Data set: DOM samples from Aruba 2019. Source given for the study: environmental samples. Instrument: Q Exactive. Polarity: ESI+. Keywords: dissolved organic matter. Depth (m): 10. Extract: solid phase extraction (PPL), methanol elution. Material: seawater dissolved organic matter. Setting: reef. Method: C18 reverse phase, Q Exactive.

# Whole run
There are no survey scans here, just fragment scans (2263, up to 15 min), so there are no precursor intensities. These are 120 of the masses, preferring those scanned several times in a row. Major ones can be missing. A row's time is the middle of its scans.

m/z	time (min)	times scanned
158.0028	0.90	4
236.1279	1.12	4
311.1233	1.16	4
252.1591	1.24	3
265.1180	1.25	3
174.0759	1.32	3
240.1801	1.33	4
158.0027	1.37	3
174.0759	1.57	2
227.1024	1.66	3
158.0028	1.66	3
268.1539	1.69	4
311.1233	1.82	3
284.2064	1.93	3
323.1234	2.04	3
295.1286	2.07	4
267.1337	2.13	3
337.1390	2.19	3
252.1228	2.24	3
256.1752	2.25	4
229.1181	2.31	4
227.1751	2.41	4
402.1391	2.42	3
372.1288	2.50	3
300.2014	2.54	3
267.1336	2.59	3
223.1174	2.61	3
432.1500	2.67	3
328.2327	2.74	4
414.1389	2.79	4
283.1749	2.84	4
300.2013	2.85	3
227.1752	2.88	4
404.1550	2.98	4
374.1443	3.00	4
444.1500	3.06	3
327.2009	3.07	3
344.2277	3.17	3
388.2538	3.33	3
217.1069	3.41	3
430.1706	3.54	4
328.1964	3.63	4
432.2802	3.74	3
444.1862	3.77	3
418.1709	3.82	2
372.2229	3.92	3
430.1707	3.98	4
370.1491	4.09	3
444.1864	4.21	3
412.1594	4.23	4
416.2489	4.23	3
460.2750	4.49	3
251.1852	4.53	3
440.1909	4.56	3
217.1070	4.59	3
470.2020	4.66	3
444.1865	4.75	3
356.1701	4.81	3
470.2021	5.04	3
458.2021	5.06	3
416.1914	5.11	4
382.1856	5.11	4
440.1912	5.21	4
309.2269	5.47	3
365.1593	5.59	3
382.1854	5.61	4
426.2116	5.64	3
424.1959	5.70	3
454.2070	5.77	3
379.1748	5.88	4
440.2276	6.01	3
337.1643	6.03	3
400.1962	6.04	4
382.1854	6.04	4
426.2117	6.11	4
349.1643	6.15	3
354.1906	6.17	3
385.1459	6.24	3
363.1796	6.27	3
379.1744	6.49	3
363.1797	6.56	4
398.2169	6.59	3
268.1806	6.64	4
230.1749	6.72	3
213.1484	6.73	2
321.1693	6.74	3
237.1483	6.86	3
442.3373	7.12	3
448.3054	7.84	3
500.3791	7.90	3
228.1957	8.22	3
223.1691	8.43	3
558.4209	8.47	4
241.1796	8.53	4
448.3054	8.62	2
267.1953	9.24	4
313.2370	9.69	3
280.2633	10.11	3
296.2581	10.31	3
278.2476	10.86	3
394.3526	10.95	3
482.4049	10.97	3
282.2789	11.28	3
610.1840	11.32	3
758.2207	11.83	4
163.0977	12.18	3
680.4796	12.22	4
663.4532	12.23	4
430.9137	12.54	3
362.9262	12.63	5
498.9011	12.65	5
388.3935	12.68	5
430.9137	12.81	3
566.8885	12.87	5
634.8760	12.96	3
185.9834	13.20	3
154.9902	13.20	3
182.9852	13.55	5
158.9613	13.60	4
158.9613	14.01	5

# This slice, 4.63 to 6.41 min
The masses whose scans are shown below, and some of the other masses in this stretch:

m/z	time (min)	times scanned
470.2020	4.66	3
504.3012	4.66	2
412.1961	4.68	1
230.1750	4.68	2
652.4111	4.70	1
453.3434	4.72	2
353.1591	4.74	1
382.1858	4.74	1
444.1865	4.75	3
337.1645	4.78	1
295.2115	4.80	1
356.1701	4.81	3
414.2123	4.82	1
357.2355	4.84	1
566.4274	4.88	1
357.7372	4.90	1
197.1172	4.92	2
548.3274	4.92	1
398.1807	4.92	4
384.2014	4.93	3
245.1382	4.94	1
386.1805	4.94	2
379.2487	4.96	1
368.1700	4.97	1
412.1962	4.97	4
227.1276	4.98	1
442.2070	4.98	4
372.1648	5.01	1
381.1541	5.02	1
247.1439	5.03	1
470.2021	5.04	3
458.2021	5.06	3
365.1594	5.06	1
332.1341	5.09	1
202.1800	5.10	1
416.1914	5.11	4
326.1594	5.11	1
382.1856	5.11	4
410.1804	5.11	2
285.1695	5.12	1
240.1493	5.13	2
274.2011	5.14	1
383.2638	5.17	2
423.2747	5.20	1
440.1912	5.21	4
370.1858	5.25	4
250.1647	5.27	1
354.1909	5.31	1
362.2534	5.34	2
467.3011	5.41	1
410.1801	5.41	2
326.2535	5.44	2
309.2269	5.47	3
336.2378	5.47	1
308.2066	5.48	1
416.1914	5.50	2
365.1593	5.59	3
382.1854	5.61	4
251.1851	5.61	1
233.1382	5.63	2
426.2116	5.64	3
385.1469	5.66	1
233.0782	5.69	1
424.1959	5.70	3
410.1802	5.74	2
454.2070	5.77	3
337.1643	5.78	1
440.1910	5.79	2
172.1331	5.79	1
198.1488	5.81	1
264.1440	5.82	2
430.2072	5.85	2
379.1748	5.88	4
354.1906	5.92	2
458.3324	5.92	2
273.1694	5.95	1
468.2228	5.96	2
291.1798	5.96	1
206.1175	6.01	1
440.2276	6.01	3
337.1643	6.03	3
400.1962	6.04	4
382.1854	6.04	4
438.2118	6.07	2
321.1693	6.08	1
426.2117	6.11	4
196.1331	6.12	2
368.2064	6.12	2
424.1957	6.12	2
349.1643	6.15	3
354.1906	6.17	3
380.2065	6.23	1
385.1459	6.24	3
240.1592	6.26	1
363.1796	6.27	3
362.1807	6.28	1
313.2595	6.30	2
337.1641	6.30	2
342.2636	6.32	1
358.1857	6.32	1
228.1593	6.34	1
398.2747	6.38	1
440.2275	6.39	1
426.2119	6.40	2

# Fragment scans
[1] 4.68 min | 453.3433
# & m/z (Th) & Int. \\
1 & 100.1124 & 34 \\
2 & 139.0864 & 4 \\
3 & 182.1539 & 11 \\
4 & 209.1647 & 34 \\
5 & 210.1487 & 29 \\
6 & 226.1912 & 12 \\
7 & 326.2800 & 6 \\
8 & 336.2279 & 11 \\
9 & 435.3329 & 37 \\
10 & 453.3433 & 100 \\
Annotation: Composition C24H45N4O4+; not identified further. Likely class: Lactams.
Fragment ions: 453.3433 = C24H45N4O4+ (precursor); 435.3329 = C24H43N4O3+ (H2O lost); 336.2279 = C18H30N3O3+ (C6H15NO lost); 326.2800 = C18H36N3O2+ (C6H9NO2 lost); 226.1912 = C12H24N3O+; 210.1487 = C12H20NO2+; 209.1647 = C12H21N2O+; 182.1539 = C11H20NO+; 139.0864 = C7H11N2O+; 100.1124 = C6H14N+

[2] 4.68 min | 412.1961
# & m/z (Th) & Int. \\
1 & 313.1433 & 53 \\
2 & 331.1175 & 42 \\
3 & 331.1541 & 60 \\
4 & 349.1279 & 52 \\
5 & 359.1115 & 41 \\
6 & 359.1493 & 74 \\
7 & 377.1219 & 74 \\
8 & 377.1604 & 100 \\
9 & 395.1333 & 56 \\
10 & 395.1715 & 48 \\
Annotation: Likely formula C20H26O8 ([M+NH4]+, ion C20H30NO8+).
Fragment ions: 395.1715 = C20H27O8+ (NH3 lost); 377.1604 = C20H25O7+ (H2O + NH3 lost); 359.1493 = C20H23O6+ (2 H2O + NH3 lost); 349.1279 = C18H21O7+; 331.1541 = C19H23O5+; 331.1175 = C18H19O6+; 313.1433 = C19H21O4+

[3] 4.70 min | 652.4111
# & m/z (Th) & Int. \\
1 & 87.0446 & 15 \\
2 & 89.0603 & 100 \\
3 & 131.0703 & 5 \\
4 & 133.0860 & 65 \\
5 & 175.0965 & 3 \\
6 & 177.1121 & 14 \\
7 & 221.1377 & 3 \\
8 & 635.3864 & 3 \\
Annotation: C28H58O15, [M+NH4]+: HO-PEG14-OH or an isomer (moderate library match). OCCOCCOCCOCCOCCOCCOCCOCCOCCOCCOCCOCCOCCOCCO.
Fragment ions: 635.3864 = C28H59O15+ (NH3 lost); 221.1377 = C10H21O5+; 177.1121 = C8H17O4+; 175.0965 = C8H15O4+; 133.0860 = C6H13O3+; 131.0703 = C6H11O3+; 89.0603 = C4H9O2+; 87.0446 = C4H7O2+

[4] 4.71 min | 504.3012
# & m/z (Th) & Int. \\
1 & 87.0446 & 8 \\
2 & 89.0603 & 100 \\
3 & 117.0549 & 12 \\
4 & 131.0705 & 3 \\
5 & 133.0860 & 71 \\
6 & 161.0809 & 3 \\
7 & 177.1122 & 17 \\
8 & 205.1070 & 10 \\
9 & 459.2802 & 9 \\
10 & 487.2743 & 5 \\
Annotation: Likely formula C21H42O12 ([M+NH4]+, ion C21H46NO12+). Likely class: Carboxylic acids and derivatives.
Structure candidates for C21H42O12 [M+NH4]+, most likely first: O=C(O)CCOCCOCCOCCOCCOCCOCCOCCOCCOCCO (0.15); COC(=O)COCCOCCOCCOCCOCCOCCOCCOCCOCCO (0.07); none of these (0.78)
Fragment ions: 487.2743 = C21H43O12+ (NH3 lost); 459.2802 = C20H43O11+ (CH3NO lost); 205.1070 = C9H17O5+; 177.1122 = C8H17O4+; 133.0860 = C6H13O3+; 117.0549 = C5H9O3+; 89.0603 = C4H9O2+; 87.0446 = C4H7O2+

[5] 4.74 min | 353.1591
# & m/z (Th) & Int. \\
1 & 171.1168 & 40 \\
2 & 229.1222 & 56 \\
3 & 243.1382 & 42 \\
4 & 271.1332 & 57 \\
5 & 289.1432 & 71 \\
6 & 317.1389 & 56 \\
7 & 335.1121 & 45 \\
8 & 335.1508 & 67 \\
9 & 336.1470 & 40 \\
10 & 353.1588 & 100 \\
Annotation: Likely formula C18H24O7 ([M+H]+, ion C18H25O7+).
Fragment ions: 353.1588 = C18H25O7+ (precursor); 317.1389 = C18H21O5+ (2 H2O lost); 289.1432 = C17H21O4+ (CH2O2 + H2O lost); 271.1332 = C17H19O3+; 243.1382 = C16H19O2+ (C2H6O5 lost); 229.1222 = C15H17O2+ (C3H8O5 lost); 171.1168 = C13H15+ (C5H10O7 lost)

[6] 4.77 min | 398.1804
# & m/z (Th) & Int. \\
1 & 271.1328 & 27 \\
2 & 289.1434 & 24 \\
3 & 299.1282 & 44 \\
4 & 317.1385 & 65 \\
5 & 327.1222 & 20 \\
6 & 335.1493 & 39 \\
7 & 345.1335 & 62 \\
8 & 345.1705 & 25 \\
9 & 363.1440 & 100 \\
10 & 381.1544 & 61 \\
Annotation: Likely formula C19H24O8 ([M+NH4]+, ion C19H28NO8+).
Fragment ions: 381.1544 = C19H25O8+ (NH3 lost); 363.1440 = C19H23O7+ (H2O + NH3 lost); 345.1335 = C19H21O6+ (2 H2O + NH3 lost); 335.1493 = C18H23O6+ (CH5NO2 lost); 327.1222 = C19H19O5+; 317.1385 = C18H21O5+; 299.1282 = C18H19O4+; 289.1434 = C17H21O4+ (C2H7NO4 lost); 271.1328 = C17H19O3+

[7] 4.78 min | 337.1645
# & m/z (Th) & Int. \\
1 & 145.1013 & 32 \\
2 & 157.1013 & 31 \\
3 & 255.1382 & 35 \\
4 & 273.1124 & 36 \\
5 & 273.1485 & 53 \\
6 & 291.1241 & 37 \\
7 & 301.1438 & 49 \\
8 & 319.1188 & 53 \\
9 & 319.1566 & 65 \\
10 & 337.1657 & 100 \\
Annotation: Likely formula C18H24O6 ([M+H]+, ion C18H25O6+).
Fragment ions: 337.1657 = C18H25O6+ (precursor); 301.1438 = C18H21O4+ (2 H2O lost); 273.1485 = C17H21O3+ (CH2O2 + H2O lost); 273.1124 = C16H17O4+; 255.1382 = C17H19O2+; 157.1013 = C12H13+ (C6H12O6 lost); 145.1013 = C11H13+ (C7H12O6 lost)

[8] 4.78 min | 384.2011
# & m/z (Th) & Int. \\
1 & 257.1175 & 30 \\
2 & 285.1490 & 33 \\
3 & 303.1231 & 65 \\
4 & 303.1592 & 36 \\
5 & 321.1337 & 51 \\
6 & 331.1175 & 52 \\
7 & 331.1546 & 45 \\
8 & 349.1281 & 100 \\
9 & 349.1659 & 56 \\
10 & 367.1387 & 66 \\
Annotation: Likely formula C19H26O7 ([M+NH4]+, ion C19H30NO7+).
Fragment ions: 349.1659 = C19H25O6+ (H2O + NH3 lost); 331.1546 = C19H23O5+ (2 H2O + NH3 lost); 321.1337 = C17H21O6+; 303.1592 = C18H23O4+; 303.1231 = C17H19O5+; 285.1490 = C18H21O3+; 257.1175 = C16H17O3+

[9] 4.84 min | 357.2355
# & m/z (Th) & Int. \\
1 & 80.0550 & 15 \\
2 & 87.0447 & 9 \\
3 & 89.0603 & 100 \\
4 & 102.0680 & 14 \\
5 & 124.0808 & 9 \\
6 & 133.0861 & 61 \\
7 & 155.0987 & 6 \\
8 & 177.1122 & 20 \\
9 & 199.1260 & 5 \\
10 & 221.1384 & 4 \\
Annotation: Fragments with one fitting formula: 133.0861 C6H13O3+, 89.0603 C4H9O2+, 87.0447 C4H7O2+.

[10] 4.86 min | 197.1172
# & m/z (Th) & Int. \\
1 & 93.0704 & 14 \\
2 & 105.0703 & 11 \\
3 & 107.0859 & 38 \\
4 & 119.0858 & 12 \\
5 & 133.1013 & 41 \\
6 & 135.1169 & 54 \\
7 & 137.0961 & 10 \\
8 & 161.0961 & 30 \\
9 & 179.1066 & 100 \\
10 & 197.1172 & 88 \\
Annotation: Level 2: Loliolide | C11H16O3 | [M+H]+ | CC1(C)CC(O)CC2(C)OC(=O)C=C12. Belongs to Organoheterocyclic compounds > Benzofurans.
Fragment ions: 197.1172 = C11H17O3+ (precursor); 179.1066 = C11H15O2+ (H2O lost); 161.0961 = C11H13O+ (2 H2O lost); 137.0961 = C9H13O+ (C2H4O2 lost); 135.1169 = C10H15+ (CH2O3 lost); 133.1013 = C10H13+ (CH2O2 + H2O lost); 119.0858 = C9H11+ (C2H6O3 lost); 107.0859 = C8H11+ (C3H6O3 lost); 105.0703 = C8H9+ (C3H8O3 lost); 93.0704 = C7H9+ (C4H8O3 lost)

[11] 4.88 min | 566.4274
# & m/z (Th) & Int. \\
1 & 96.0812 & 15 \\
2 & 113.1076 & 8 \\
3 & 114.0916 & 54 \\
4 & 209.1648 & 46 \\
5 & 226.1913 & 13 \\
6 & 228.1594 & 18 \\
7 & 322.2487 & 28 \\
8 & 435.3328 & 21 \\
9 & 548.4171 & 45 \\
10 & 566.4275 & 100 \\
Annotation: [M+H]+ of C30H55N5O5; best candidate, uncertain: O=C1CCCCCNC(=O)CCCCCNC(=O)CCCCCNC(=O)CCCCCNC(=O)CCCCCN1.
Structure candidates for C30H55N5O5 [M+H]+, most likely first: O=C1CCCCCNC(=O)CCCCCNC(=O)CCCCCNC(=O)CCCCCNC(=O)CCCCCN1 (0.58); none of these (0.42)
Fragment ions: 566.4275 = C30H56N5O5+ (precursor); 548.4171 = C30H54N5O4+ (H2O lost); 435.3328 = C24H43N4O3+ (C6H13NO2 lost); 322.2487 = C18H32N3O2+; 228.1594 = C12H22NO3+; 226.1913 = C12H24N3O+; 209.1648 = C12H21N2O+; 114.0916 = C6H12NO+; 113.1076 = C6H13N2+; 96.0812 = C6H10N+

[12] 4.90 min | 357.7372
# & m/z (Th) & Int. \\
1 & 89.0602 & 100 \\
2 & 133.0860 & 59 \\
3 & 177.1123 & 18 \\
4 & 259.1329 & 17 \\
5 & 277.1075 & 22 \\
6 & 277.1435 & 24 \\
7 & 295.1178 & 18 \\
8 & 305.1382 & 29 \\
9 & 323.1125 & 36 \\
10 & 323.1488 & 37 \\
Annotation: Fragments with one fitting formula: 133.0860 C6H13O3+, 89.0602 C4H9O2+.

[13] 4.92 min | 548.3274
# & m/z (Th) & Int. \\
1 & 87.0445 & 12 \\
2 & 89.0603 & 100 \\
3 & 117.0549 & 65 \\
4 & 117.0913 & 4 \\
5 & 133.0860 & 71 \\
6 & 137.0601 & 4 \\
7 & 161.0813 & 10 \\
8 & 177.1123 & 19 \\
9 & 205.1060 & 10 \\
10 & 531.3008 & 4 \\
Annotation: [M+NH4]+ of C23H46O13, probably COC(=O)COCCOCCOCCOCCOCCOCCOCCOCCOCCOCCO. Likely class: Carboxylic acids and derivatives.
Structure candidates for C23H46O13 [M+NH4]+, most likely first: COC(=O)COCCOCCOCCOCCOCCOCCOCCOCCOCCOCCO (0.70); O=C(O)CCOCCOCCOCCOCCOCCOCCOCCOCCOCCOCCO (0.04); none of these (0.26)
Fragment ions: 531.3008 = C23H47O13+ (NH3 lost); 177.1123 = C8H17O4+ from *CCOCCOCCOCCO; 161.0813 = C7H13O4+; 133.0860 = C6H13O3+ from *CCOCCOCCO; 117.0549 = C5H9O3+; 89.0603 = C4H9O2+ from *CCOCCO; 87.0445 = C4H7O2+

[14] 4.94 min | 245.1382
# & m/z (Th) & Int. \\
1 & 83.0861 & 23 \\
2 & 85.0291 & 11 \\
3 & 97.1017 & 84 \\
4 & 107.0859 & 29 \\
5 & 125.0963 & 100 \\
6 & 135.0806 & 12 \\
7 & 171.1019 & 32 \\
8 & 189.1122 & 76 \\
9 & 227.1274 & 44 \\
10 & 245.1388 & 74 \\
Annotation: Composition C12H21O5+; not identified further.
Fragment ions: 245.1388 = C12H21O5+ (precursor); 227.1274 = C12H19O4+ (H2O lost); 189.1122 = C9H17O4+ (C3H4O lost); 171.1019 = C9H15O3+ (C3H6O2 lost); 135.0806 = C9H11O+; 125.0963 = C8H13O+ (C4H8O4 lost); 107.0859 = C8H11+ (C4H10O5 lost); 97.1017 = C7H13+ (C5H8O5 lost); 85.0291 = C4H5O2+ (C8H16O3 lost); 83.0861 = C6H11+ (C6H10O5 lost)

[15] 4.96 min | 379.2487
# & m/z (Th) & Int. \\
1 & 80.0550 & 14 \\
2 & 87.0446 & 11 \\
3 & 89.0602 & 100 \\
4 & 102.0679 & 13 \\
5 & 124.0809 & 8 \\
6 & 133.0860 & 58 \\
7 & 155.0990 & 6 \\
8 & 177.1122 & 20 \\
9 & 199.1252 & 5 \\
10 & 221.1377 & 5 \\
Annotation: Ion formula probably C22H35O5+.
Fragment ions: 87.0446 = C4H7O2+

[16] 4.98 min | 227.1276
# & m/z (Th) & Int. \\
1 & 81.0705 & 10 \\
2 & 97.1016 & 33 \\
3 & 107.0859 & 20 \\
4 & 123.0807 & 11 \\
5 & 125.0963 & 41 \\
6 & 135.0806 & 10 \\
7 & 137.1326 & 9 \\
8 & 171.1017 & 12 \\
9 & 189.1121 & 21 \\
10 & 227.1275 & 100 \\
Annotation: Composition C12H19O4+; not identified further.
Fragment ions: 227.1275 = C12H19O4+ (precursor); 189.1121 = C9H17O4+ (C3H2 lost); 171.1017 = C9H15O3+ (C3H4O lost); 137.1326 = C10H17+ (C2H2O4 lost); 135.0806 = C9H11O+ (C3H8O3 lost); 125.0963 = C8H13O+ (C4H6O3 lost); 123.0807 = C8H11O+ (C4H8O3 lost); 107.0859 = C8H11+ (C4H8O4 lost); 97.1016 = C7H13+ (C5H6O4 lost); 81.0705 = C6H9+ (C6H10O4 lost)

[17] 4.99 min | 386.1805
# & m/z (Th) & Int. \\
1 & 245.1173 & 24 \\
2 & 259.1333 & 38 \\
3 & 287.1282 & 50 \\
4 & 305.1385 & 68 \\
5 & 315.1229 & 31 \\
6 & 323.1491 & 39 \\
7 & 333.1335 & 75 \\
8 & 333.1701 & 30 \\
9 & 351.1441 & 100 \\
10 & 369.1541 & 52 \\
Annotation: Likely formula C18H24O8 ([M+NH4]+, ion C18H28NO8+).
Fragment ions: 369.1541 = C18H25O8+ (NH3 lost); 351.1441 = C18H23O7+ (H2O + NH3 lost); 333.1335 = C18H21O6+ (2 H2O + NH3 lost); 323.1491 = C17H23O6+ (CH5NO2 lost); 315.1229 = C18H19O5+; 305.1385 = C17H21O5+; 287.1282 = C17H19O4+; 259.1333 = C16H19O3+; 245.1173 = C15H17O3+

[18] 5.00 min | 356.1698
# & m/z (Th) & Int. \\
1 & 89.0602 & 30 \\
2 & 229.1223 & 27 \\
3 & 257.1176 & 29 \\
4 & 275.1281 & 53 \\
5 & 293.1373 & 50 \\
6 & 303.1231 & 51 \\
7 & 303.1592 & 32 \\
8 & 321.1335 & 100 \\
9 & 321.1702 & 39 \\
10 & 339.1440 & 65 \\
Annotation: Likely formula C17H22O7 ([M+NH4]+, ion C17H26NO7+).
Fragment ions: 339.1440 = C17H23O7+ (NH3 lost); 321.1335 = C17H21O6+ (H2O + NH3 lost); 303.1231 = C17H19O5+ (2 H2O + NH3 lost); 275.1281 = C16H19O4+; 257.1176 = C16H17O3+; 229.1223 = C15H17O2+; 89.0602 = C4H9O2+

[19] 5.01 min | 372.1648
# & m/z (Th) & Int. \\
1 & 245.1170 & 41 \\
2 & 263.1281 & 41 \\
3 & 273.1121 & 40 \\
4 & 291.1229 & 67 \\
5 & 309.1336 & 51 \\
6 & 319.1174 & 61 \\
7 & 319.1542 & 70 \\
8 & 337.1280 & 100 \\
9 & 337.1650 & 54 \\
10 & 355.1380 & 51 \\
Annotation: Likely formula C17H22O8 ([M+NH4]+, ion C17H26NO8+).
Fragment ions: 337.1280 = C17H21O7+ (H2O + NH3 lost); 319.1174 = C17H19O6+ (2 H2O + NH3 lost); 309.1336 = C16H21O6+ (CH5NO2 lost); 291.1229 = C16H19O5+; 273.1121 = C16H17O4+; 263.1281 = C15H19O4+ (C2H7NO4 lost); 245.1170 = C15H17O3+

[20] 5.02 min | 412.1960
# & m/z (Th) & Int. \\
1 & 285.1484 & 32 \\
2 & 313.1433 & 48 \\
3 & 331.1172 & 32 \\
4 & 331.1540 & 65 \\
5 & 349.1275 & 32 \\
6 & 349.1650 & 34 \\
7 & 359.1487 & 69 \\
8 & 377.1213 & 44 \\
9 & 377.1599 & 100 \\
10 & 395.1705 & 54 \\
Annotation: Likely formula C20H26O8 ([M+NH4]+, ion C20H30NO8+).
Fragment ions: 395.1705 = C20H27O8+ (NH3 lost); 377.1599 = C20H25O7+ (H2O + NH3 lost); 359.1487 = C20H23O6+ (2 H2O + NH3 lost); 349.1650 = C19H25O6+ (CH5NO2 lost); 331.1540 = C19H23O5+; 331.1172 = C18H19O6+; 313.1433 = C19H21O4+; 285.1484 = C18H21O3+

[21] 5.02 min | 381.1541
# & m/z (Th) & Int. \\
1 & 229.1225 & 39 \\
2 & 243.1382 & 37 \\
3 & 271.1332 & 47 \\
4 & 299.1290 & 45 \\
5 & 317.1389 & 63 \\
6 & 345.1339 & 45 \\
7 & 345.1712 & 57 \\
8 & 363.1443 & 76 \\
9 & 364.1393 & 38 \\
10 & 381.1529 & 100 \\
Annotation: Likely formula C19H24O8 ([M+H]+, ion C19H25O8+).
Fragment ions: 381.1529 = C19H25O8+ (precursor); 363.1443 = C19H23O7+ (H2O lost); 345.1339 = C19H21O6+ (2 H2O lost); 317.1389 = C18H21O5+ (CH2O2 + H2O lost); 299.1290 = C18H19O4+; 271.1332 = C17H19O3+ (C2H6O5 lost); 243.1382 = C16H19O2+ (C3H6O6 lost); 229.1225 = C15H17O2+ (C4H8O6 lost)

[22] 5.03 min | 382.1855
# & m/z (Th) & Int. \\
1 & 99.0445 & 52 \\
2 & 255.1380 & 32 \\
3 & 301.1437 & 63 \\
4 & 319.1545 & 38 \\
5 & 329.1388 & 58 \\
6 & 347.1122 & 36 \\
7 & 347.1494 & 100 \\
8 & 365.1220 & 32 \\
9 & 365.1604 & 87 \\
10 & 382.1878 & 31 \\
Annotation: Likely formula C19H24O7 ([M+NH4]+, ion C19H28NO7+).
Fragment ions: 382.1878 = C19H28NO7+ (precursor); 365.1604 = C19H25O7+ (NH3 lost); 347.1494 = C19H23O6+ (H2O + NH3 lost); 329.1388 = C19H21O5+ (2 H2O + NH3 lost); 319.1545 = C18H23O5+ (CH5NO2 lost); 301.1437 = C18H21O4+; 255.1380 = C17H19O2+; 99.0445 = C5H7O2+

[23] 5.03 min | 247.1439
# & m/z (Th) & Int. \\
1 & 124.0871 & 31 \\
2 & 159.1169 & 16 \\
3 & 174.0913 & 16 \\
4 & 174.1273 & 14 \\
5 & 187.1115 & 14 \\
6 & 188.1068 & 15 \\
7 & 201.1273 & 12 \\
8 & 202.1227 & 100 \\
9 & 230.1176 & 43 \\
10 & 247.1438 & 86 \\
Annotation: Composition C14H19N2O2+; not identified further.
Fragment ions: 247.1438 = C14H19N2O2+ (precursor); 230.1176 = C14H16NO2+ (NH3 lost); 202.1227 = C13H16NO+ (CH3NO lost); 188.1068 = C12H14NO+ (C2H5NO lost); 187.1115 = C13H15O+ (CH4N2O lost); 174.1273 = C12H16N+ (C2H3NO2 lost); 174.0913 = C11H12NO+ (C3H7NO lost); 159.1169 = C12H15+ (C2H4N2O2 lost)

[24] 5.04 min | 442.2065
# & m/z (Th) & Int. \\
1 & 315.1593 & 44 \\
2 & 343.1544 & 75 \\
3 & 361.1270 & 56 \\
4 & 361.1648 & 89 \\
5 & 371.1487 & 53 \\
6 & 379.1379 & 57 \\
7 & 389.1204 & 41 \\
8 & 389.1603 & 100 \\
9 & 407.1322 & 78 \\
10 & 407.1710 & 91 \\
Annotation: Likely formula C21H28O9 ([M+NH4]+, ion C21H32NO9+).
Fragment ions: 407.1710 = C21H27O8+ (H2O + NH3 lost); 389.1603 = C21H25O7+ (2 H2O + NH3 lost); 371.1487 = C21H23O6+; 361.1648 = C20H25O6+; 343.1544 = C20H23O5+; 315.1593 = C19H23O4+

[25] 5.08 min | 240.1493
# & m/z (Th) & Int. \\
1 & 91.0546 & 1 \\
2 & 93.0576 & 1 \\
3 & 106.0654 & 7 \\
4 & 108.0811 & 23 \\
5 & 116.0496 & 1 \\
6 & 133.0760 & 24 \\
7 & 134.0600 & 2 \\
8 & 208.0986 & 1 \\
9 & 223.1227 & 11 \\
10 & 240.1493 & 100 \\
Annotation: Ditolylguanidine, C15H17N3, [M+H]+, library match (level 2). SMILES Cc1ccccc1NC(=N)Nc1ccccc1C Isomers are not excluded.
Fragment ions: 240.1493 = C15H18N3+ (precursor); 223.1227 = C15H15N2+ (NH3 lost); 133.0760 = C8H9N2+ from *C(=N)Nc1ccccc1C; 116.0496 = C8H6N+ (C7H12N2 lost); 108.0811 = C7H10N+ from *Nc1ccccc1C; 106.0654 = C7H8N+ from *Nc1ccccc1C; 91.0546 = C7H7+ from *c1ccccc1C

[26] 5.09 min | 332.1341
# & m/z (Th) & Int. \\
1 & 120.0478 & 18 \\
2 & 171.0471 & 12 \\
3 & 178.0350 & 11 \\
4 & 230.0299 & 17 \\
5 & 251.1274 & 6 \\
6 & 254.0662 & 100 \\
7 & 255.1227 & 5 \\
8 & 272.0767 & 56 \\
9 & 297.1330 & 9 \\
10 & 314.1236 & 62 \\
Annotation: Ion C14H22NO8+; neutral C14H21NO8, RDBE 5; structure open.
Fragment ions: 314.1236 = C14H20NO7+ (H2O lost); 272.0767 = C11H14NO7+ (C3H8O lost); 255.1227 = C13H19O5+ (CH3NO3 lost); 254.0662 = C11H12NO6+; 230.0299 = C8H8NO7+ (C6H14O lost); 178.0350 = C5H8NO6+ (C9H14O2 lost)

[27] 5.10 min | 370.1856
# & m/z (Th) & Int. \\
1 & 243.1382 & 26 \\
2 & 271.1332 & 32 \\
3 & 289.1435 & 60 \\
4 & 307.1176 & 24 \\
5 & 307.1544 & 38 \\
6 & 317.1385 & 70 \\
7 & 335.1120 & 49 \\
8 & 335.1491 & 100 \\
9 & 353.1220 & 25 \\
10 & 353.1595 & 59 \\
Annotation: Likely formula C18H24O7 ([M+NH4]+, ion C18H28NO7+).
Fragment ions: 353.1595 = C18H25O7+ (NH3 lost); 335.1491 = C18H23O6+ (H2O + NH3 lost); 317.1385 = C18H21O5+ (2 H2O + NH3 lost); 307.1544 = C17H23O5+ (CH5NO2 lost); 307.1176 = C16H19O6+; 289.1435 = C17H21O4+; 271.1332 = C17H19O3+; 243.1382 = C16H19O2+

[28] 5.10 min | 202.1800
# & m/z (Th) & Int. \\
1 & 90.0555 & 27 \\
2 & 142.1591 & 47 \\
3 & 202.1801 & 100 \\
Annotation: Likely formula C11H23NO2 ([M+H]+, ion C11H24NO2+). Likely class: Carboxylic acids and derivatives.
Fragment ions: 202.1801 = C11H24NO2+ (precursor); 142.1591 = C9H20N+ (C2H4O2 lost); 90.0555 = C3H8NO2+ (C8H16 lost)

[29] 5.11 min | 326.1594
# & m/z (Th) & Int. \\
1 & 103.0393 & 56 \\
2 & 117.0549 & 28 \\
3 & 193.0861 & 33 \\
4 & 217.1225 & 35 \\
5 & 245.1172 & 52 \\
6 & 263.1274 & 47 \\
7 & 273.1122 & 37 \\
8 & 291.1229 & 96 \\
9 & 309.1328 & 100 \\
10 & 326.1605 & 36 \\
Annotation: Composition C16H24NO6+; not identified further.
Fragment ions: 326.1605 = C16H24NO6+ (precursor); 309.1328 = C16H21O6+ (NH3 lost); 291.1229 = C16H19O5+ (H2O + NH3 lost); 273.1122 = C16H17O4+ (2 H2O + NH3 lost); 263.1274 = C15H19O4+ (CH5NO2 lost); 245.1172 = C15H17O3+; 217.1225 = C14H17O2+ (C2H7NO4 lost); 193.0861 = C11H13O3+ (C5H11NO3 lost); 117.0549 = C5H9O3+; 103.0393 = C4H7O3+

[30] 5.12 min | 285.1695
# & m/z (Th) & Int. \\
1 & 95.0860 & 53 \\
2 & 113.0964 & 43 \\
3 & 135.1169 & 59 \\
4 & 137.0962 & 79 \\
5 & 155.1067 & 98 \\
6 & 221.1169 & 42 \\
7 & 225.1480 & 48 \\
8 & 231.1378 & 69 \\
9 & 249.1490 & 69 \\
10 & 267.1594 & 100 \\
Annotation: Likely formula C15H24O5 ([M+H]+, ion C15H25O5+).
Fragment ions: 267.1594 = C15H23O4+ (H2O lost); 249.1490 = C15H21O3+ (2 H2O lost); 231.1378 = C15H19O2+ (3 H2O lost); 225.1480 = C13H21O3+ (C2H4O2 lost); 221.1169 = C13H17O3+; 155.1067 = C9H15O2+ (C6H10O3 lost); 137.0962 = C9H13O+ (C6H12O4 lost); 135.1169 = C10H15+ (C5H10O5 lost); 113.0964 = C7H13O+ (C8H12O4 lost); 95.0860 = C7H11+ (C8H14O5 lost)

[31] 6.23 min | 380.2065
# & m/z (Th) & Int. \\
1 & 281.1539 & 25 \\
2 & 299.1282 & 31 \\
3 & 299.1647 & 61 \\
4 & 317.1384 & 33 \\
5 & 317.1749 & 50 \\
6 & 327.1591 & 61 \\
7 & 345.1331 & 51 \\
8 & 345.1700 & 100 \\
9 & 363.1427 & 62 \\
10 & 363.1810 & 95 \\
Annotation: Likely formula C20H26O6 ([M+NH4]+, ion C20H30NO6+).
Fragment ions: 363.1810 = C20H27O6+ (NH3 lost); 345.1700 = C20H25O5+ (H2O + NH3 lost); 327.1591 = C20H23O4+ (2 H2O + NH3 lost); 317.1749 = C19H25O4+ (CH5NO2 lost); 317.1384 = C18H21O5+; 299.1647 = C19H23O3+; 299.1282 = C18H19O4+; 281.1539 = C19H21O2+

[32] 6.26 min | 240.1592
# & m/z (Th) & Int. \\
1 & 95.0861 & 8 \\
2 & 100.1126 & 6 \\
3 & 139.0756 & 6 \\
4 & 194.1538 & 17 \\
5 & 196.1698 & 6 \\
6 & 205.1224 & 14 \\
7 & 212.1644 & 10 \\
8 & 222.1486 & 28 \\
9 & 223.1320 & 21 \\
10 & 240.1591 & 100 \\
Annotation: Composition C13H22NO3+; not identified further.
Fragment ions: 240.1591 = C13H22NO3+ (precursor); 222.1486 = C13H20NO2+ (H2O lost); 212.1644 = C12H22NO2+ (CO lost); 205.1224 = C13H17O2+ (H2O + NH3 lost); 196.1698 = C12H22NO+ (CO2 lost); 194.1538 = C12H20NO+ (CH2O2 lost); 139.0756 = C8H11O2+ (C5H11NO lost); 100.1126 = C6H14N+ (C7H8O3 lost); 95.0861 = C7H11+ (C6H11NO3 lost)

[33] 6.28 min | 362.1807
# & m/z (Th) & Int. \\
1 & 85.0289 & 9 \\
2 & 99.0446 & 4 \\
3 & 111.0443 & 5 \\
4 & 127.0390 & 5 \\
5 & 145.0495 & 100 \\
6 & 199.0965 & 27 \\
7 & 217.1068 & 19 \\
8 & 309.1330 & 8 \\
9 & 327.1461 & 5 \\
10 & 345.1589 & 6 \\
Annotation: Likely formula C16H24O8 ([M+NH4]+, ion C16H28NO8+).
Fragment ions: 309.1330 = C16H21O6+ (2 H2O + NH3 lost); 217.1068 = C10H17O5+ (C6H11NO3 lost); 199.0965 = C10H15O4+ (C6H13NO4 lost); 145.0495 = C6H9O4+; 127.0390 = C6H7O3+; 111.0443 = C6H7O2+; 99.0446 = C5H7O2+; 85.0289 = C4H5O2+

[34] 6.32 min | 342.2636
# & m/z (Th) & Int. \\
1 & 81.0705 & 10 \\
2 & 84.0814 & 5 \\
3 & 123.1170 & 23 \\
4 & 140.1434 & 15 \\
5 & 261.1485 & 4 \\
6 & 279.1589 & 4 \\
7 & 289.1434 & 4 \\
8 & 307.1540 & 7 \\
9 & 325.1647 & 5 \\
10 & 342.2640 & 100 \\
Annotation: Composition C19H36NO4+; not identified further. Likely class: Fatty Acyls.
Fragment ions: 342.2640 = C19H36NO4+ (precursor); 140.1434 = C9H18N+; 123.1170 = C9H15+; 84.0814 = C5H10N+; 81.0705 = C6H9+

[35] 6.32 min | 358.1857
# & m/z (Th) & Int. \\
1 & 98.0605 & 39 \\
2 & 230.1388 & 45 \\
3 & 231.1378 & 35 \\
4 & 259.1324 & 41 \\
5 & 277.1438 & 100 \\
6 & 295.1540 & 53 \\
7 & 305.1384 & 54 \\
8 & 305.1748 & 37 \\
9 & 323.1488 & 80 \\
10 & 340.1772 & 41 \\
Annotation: Composition C17H28NO7+; not identified further.
Fragment ions: 323.1488 = C17H23O6+ (H2O + NH3 lost); 305.1384 = C17H21O5+ (2 H2O + NH3 lost); 295.1540 = C16H23O5+ (CH5NO2 lost); 277.1438 = C16H21O4+; 259.1324 = C16H19O3+; 231.1378 = C15H19O2+; 230.1388 = C11H20NO4+ (C6H8O3 lost)

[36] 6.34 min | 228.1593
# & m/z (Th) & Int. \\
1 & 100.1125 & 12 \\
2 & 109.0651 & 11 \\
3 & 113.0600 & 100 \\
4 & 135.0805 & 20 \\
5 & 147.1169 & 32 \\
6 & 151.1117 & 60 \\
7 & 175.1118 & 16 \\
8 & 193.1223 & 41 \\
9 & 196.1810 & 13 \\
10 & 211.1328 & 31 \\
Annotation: Composition C12H22NO3+; not identified further.
Fragment ions: 211.1328 = C12H19O3+ (NH3 lost); 193.1223 = C12H17O2+ (H2O + NH3 lost); 175.1118 = C12H15O+ (2 H2O + NH3 lost); 151.1117 = C10H15O+ (C2H7NO2 lost); 147.1169 = C11H15+; 135.0805 = C9H11O+; 113.0600 = C6H9O2+ (C6H13NO lost); 109.0651 = C7H9O+ (C5H13NO2 lost)

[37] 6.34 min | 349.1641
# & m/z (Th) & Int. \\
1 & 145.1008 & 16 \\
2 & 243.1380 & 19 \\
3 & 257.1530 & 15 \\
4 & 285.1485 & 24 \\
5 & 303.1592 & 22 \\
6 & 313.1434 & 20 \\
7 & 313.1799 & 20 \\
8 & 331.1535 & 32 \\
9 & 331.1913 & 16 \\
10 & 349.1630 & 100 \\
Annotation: Composition C19H25O6+; not identified further.
Fragment ions: 349.1630 = C19H25O6+ (precursor); 331.1535 = C19H23O5+ (H2O lost); 313.1434 = C19H21O4+ (2 H2O lost); 303.1592 = C18H23O4+ (CH2O2 lost); 285.1485 = C18H21O3+ (CH2O2 + H2O lost); 257.1530 = C17H21O2+ (C2H4O4 lost); 243.1380 = C16H19O2+ (C3H6O4 lost); 145.1008 = C11H13+

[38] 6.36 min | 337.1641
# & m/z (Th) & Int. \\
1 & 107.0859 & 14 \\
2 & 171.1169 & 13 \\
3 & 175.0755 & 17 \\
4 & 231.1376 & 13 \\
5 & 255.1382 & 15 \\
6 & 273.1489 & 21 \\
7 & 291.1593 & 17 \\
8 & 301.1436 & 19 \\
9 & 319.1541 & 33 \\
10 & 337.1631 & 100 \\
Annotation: Composition C18H25O6+; not identified further.
Fragment ions: 337.1631 = C18H25O6+ (precursor); 319.1541 = C18H23O5+ (H2O lost); 301.1436 = C18H21O4+ (2 H2O lost); 291.1593 = C17H23O4+ (CH2O2 lost); 273.1489 = C17H21O3+ (CH2O2 + H2O lost); 255.1382 = C17H19O2+; 231.1376 = C15H19O2+ (C3H6O4 lost); 175.0755 = C11H11O2+ (C7H14O4 lost); 171.1169 = C13H15+ (C5H10O6 lost); 107.0859 = C8H11+

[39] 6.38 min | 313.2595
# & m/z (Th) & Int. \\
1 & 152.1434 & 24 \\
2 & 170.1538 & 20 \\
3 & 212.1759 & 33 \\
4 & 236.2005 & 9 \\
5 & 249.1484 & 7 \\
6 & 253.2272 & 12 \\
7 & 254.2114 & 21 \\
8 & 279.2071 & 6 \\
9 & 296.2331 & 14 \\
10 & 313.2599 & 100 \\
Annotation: Likely formula C16H32N4O2 ([M+H]+, ion C16H33N4O2+).
Fragment ions: 313.2599 = C16H33N4O2+ (precursor); 296.2331 = C16H30N3O2+ (NH3 lost); 254.2114 = C15H28NO2+ (CH5N3 lost); 253.2272 = C15H29N2O+ (CH4N2O lost); 236.2005 = C15H26NO+ (CH7N3O lost); 212.1759 = C11H22N3O+ (C5H11NO lost); 170.1538 = C10H20NO+ (C6H13N3O lost); 152.1434 = C10H18N+ (C6H15N3O2 lost)

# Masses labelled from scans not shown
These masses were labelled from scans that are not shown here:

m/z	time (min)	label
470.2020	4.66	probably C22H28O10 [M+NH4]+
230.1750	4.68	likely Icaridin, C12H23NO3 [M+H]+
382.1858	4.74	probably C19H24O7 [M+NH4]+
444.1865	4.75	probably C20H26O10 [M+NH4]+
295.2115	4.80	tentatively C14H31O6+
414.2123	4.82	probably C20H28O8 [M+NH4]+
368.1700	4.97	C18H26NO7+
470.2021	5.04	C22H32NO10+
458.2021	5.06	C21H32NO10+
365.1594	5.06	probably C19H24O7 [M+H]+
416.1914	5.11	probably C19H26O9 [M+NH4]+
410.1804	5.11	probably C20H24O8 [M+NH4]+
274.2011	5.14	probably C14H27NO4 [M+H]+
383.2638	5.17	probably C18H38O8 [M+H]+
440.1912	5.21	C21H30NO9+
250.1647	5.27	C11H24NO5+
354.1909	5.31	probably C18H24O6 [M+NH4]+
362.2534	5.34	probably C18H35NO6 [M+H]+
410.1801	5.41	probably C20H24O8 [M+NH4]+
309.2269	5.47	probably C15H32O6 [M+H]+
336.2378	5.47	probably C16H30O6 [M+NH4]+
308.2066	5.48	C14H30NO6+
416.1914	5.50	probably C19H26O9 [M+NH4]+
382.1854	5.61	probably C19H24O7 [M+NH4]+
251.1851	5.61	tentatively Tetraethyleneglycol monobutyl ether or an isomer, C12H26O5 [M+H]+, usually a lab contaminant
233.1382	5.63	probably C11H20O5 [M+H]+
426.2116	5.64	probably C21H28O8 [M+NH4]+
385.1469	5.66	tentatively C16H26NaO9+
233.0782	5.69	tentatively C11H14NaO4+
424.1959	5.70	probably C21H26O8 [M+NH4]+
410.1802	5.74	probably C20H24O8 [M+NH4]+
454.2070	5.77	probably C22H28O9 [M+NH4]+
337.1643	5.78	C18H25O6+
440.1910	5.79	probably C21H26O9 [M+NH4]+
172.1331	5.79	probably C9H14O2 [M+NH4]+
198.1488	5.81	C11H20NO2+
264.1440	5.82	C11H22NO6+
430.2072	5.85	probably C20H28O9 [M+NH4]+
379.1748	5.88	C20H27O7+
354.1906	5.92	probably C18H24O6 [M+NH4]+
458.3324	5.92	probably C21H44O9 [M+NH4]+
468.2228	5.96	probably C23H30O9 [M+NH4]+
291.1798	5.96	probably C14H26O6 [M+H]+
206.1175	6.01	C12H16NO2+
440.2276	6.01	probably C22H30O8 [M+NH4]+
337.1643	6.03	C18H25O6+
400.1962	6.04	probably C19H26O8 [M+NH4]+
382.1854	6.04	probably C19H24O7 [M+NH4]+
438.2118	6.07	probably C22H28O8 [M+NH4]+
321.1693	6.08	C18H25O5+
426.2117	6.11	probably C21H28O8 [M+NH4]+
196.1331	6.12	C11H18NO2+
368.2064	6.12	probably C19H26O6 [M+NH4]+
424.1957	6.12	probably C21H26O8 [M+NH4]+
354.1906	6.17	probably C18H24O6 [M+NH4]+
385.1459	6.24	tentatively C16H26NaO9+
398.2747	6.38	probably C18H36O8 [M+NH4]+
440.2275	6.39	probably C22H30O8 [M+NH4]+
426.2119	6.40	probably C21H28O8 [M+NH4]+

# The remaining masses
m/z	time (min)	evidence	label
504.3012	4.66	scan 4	probably C21H42O12 [M+NH4]+, in a PEG-type series, so probably a contaminant
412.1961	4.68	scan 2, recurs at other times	probably C20H26O8 [M+NH4]+ (perhaps background, or a peak's tail)
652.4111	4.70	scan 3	tentatively HO-PEG14-OH or an isomer, C28H58O15 [M+NH4]+, usually a lab contaminant
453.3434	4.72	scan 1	C24H45N4O4+
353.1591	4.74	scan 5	probably C18H24O7 [M+H]+
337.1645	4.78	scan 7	probably C18H24O6 [M+H]+
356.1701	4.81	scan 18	probably C17H22O7 [M+NH4]+
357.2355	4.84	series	probably a PEG-type polymer or detergent, in a series 44.026 Da apart in neutral mass
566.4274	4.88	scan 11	tentatively O=C1CCCCCNC(=O)CCCCCNC(=O)CCCCCNC(=O)CCCCCNC(=O)CCCCCN1, C30H55N5O5 [M+H]+, usually a lab contaminant
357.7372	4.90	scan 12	unknown
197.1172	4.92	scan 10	putatively Loliolide, C11H16O3 [M+H]+
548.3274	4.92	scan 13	likely COC(=O)COCCOCCOCCOCCOCCOCCOCCOCCOCCOCCO, C23H46O13 [M+NH4]+, usually a lab contaminant
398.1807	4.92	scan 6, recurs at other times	probably C19H24O8 [M+NH4]+ (perhaps background, or a peak's tail)
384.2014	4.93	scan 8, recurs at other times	probably C19H26O7 [M+NH4]+ (perhaps background, or a peak's tail)
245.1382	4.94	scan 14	C12H21O5+
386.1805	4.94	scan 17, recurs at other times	probably C18H24O8 [M+NH4]+ (perhaps background, or a peak's tail)
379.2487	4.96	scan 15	tentatively C22H35O5+, in a PEG-type series, so probably a contaminant
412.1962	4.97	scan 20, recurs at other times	probably C20H26O8 [M+NH4]+ (perhaps background, or a peak's tail)
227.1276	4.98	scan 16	C12H19O4+
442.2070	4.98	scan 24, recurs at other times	probably C21H28O9 [M+NH4]+ (perhaps background, or a peak's tail)
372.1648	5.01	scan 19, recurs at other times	probably C17H22O8 [M+NH4]+ (perhaps background, or a peak's tail)
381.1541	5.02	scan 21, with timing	probably [M+H-H2O]+ of the molecule that gives 416.1914 (C19H26O9)
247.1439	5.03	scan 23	C14H19N2O2+
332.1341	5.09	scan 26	C14H22NO8+
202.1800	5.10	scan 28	probably C11H23NO2 [M+H]+
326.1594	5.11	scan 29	C16H24NO6+
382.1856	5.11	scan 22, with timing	probably [M+NH4]+ of the molecule that gives 365.1594 (C19H24O7)
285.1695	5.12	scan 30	probably C15H24O5 [M+H]+
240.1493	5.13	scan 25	putatively Ditolylguanidine, C15H17N3 [M+H]+, usually a lab contaminant
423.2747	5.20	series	probably a PEG-type polymer or detergent, in a series 44.026 Da apart in neutral mass
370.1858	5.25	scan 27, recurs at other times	probably C18H24O7 [M+NH4]+ (perhaps background, or a peak's tail)
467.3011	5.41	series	probably a PEG-type polymer or detergent, in a series 44.026 Da apart in neutral mass
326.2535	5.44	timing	probably [M+NH4]+ of the molecule that gives 309.2269 (C15H32O6)
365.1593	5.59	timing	probably [M+H]+ of the molecule that gives 382.1854 (C19H24O7)
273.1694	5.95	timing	probably [M+H-H2O]+ of the molecule that gives 291.1798 (C14H26O6)
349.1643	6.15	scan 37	C19H25O6+
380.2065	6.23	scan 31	probably C20H26O6 [M+NH4]+
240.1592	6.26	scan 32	C13H22NO3+
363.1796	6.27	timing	probably [M+H]+ of the molecule that gives 380.2065 (C20H26O6)
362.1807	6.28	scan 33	probably C16H24O8 [M+NH4]+
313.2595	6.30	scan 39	probably C16H32N4O2 [M+H]+
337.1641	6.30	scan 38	C18H25O6+
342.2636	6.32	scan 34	C19H36NO4+
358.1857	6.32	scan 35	C17H28NO7+
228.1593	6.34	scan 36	C12H22NO3+

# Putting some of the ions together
- At 5.06 min, 2 masses probably come from one molecule, C19H24O7: 365.1594 [M+H]+ and 382.1856 [M+NH4]+.
- At 5.11 min, 2 masses probably come from one molecule, C19H26O9: 416.1914 [M+NH4]+ and 381.1541 [M+H-H2O]+.
- At 5.47 min, 2 masses probably come from one molecule, C15H32O6: 309.2269 [M+H]+ and 326.2535 [M+NH4]+.
- At 5.61 min, 2 masses probably come from one molecule, C19H24O7: 382.1854 [M+NH4]+ and 365.1593 [M+H]+.
- At 5.96 min, 2 masses probably come from one molecule, C14H26O6: 291.1798 [M+H]+ and 273.1694 [M+H-H2O]+.
- At 6.23 min, 2 masses probably come from one molecule, C20H26O6: 380.2065 [M+NH4]+ and 363.1796 [M+H]+.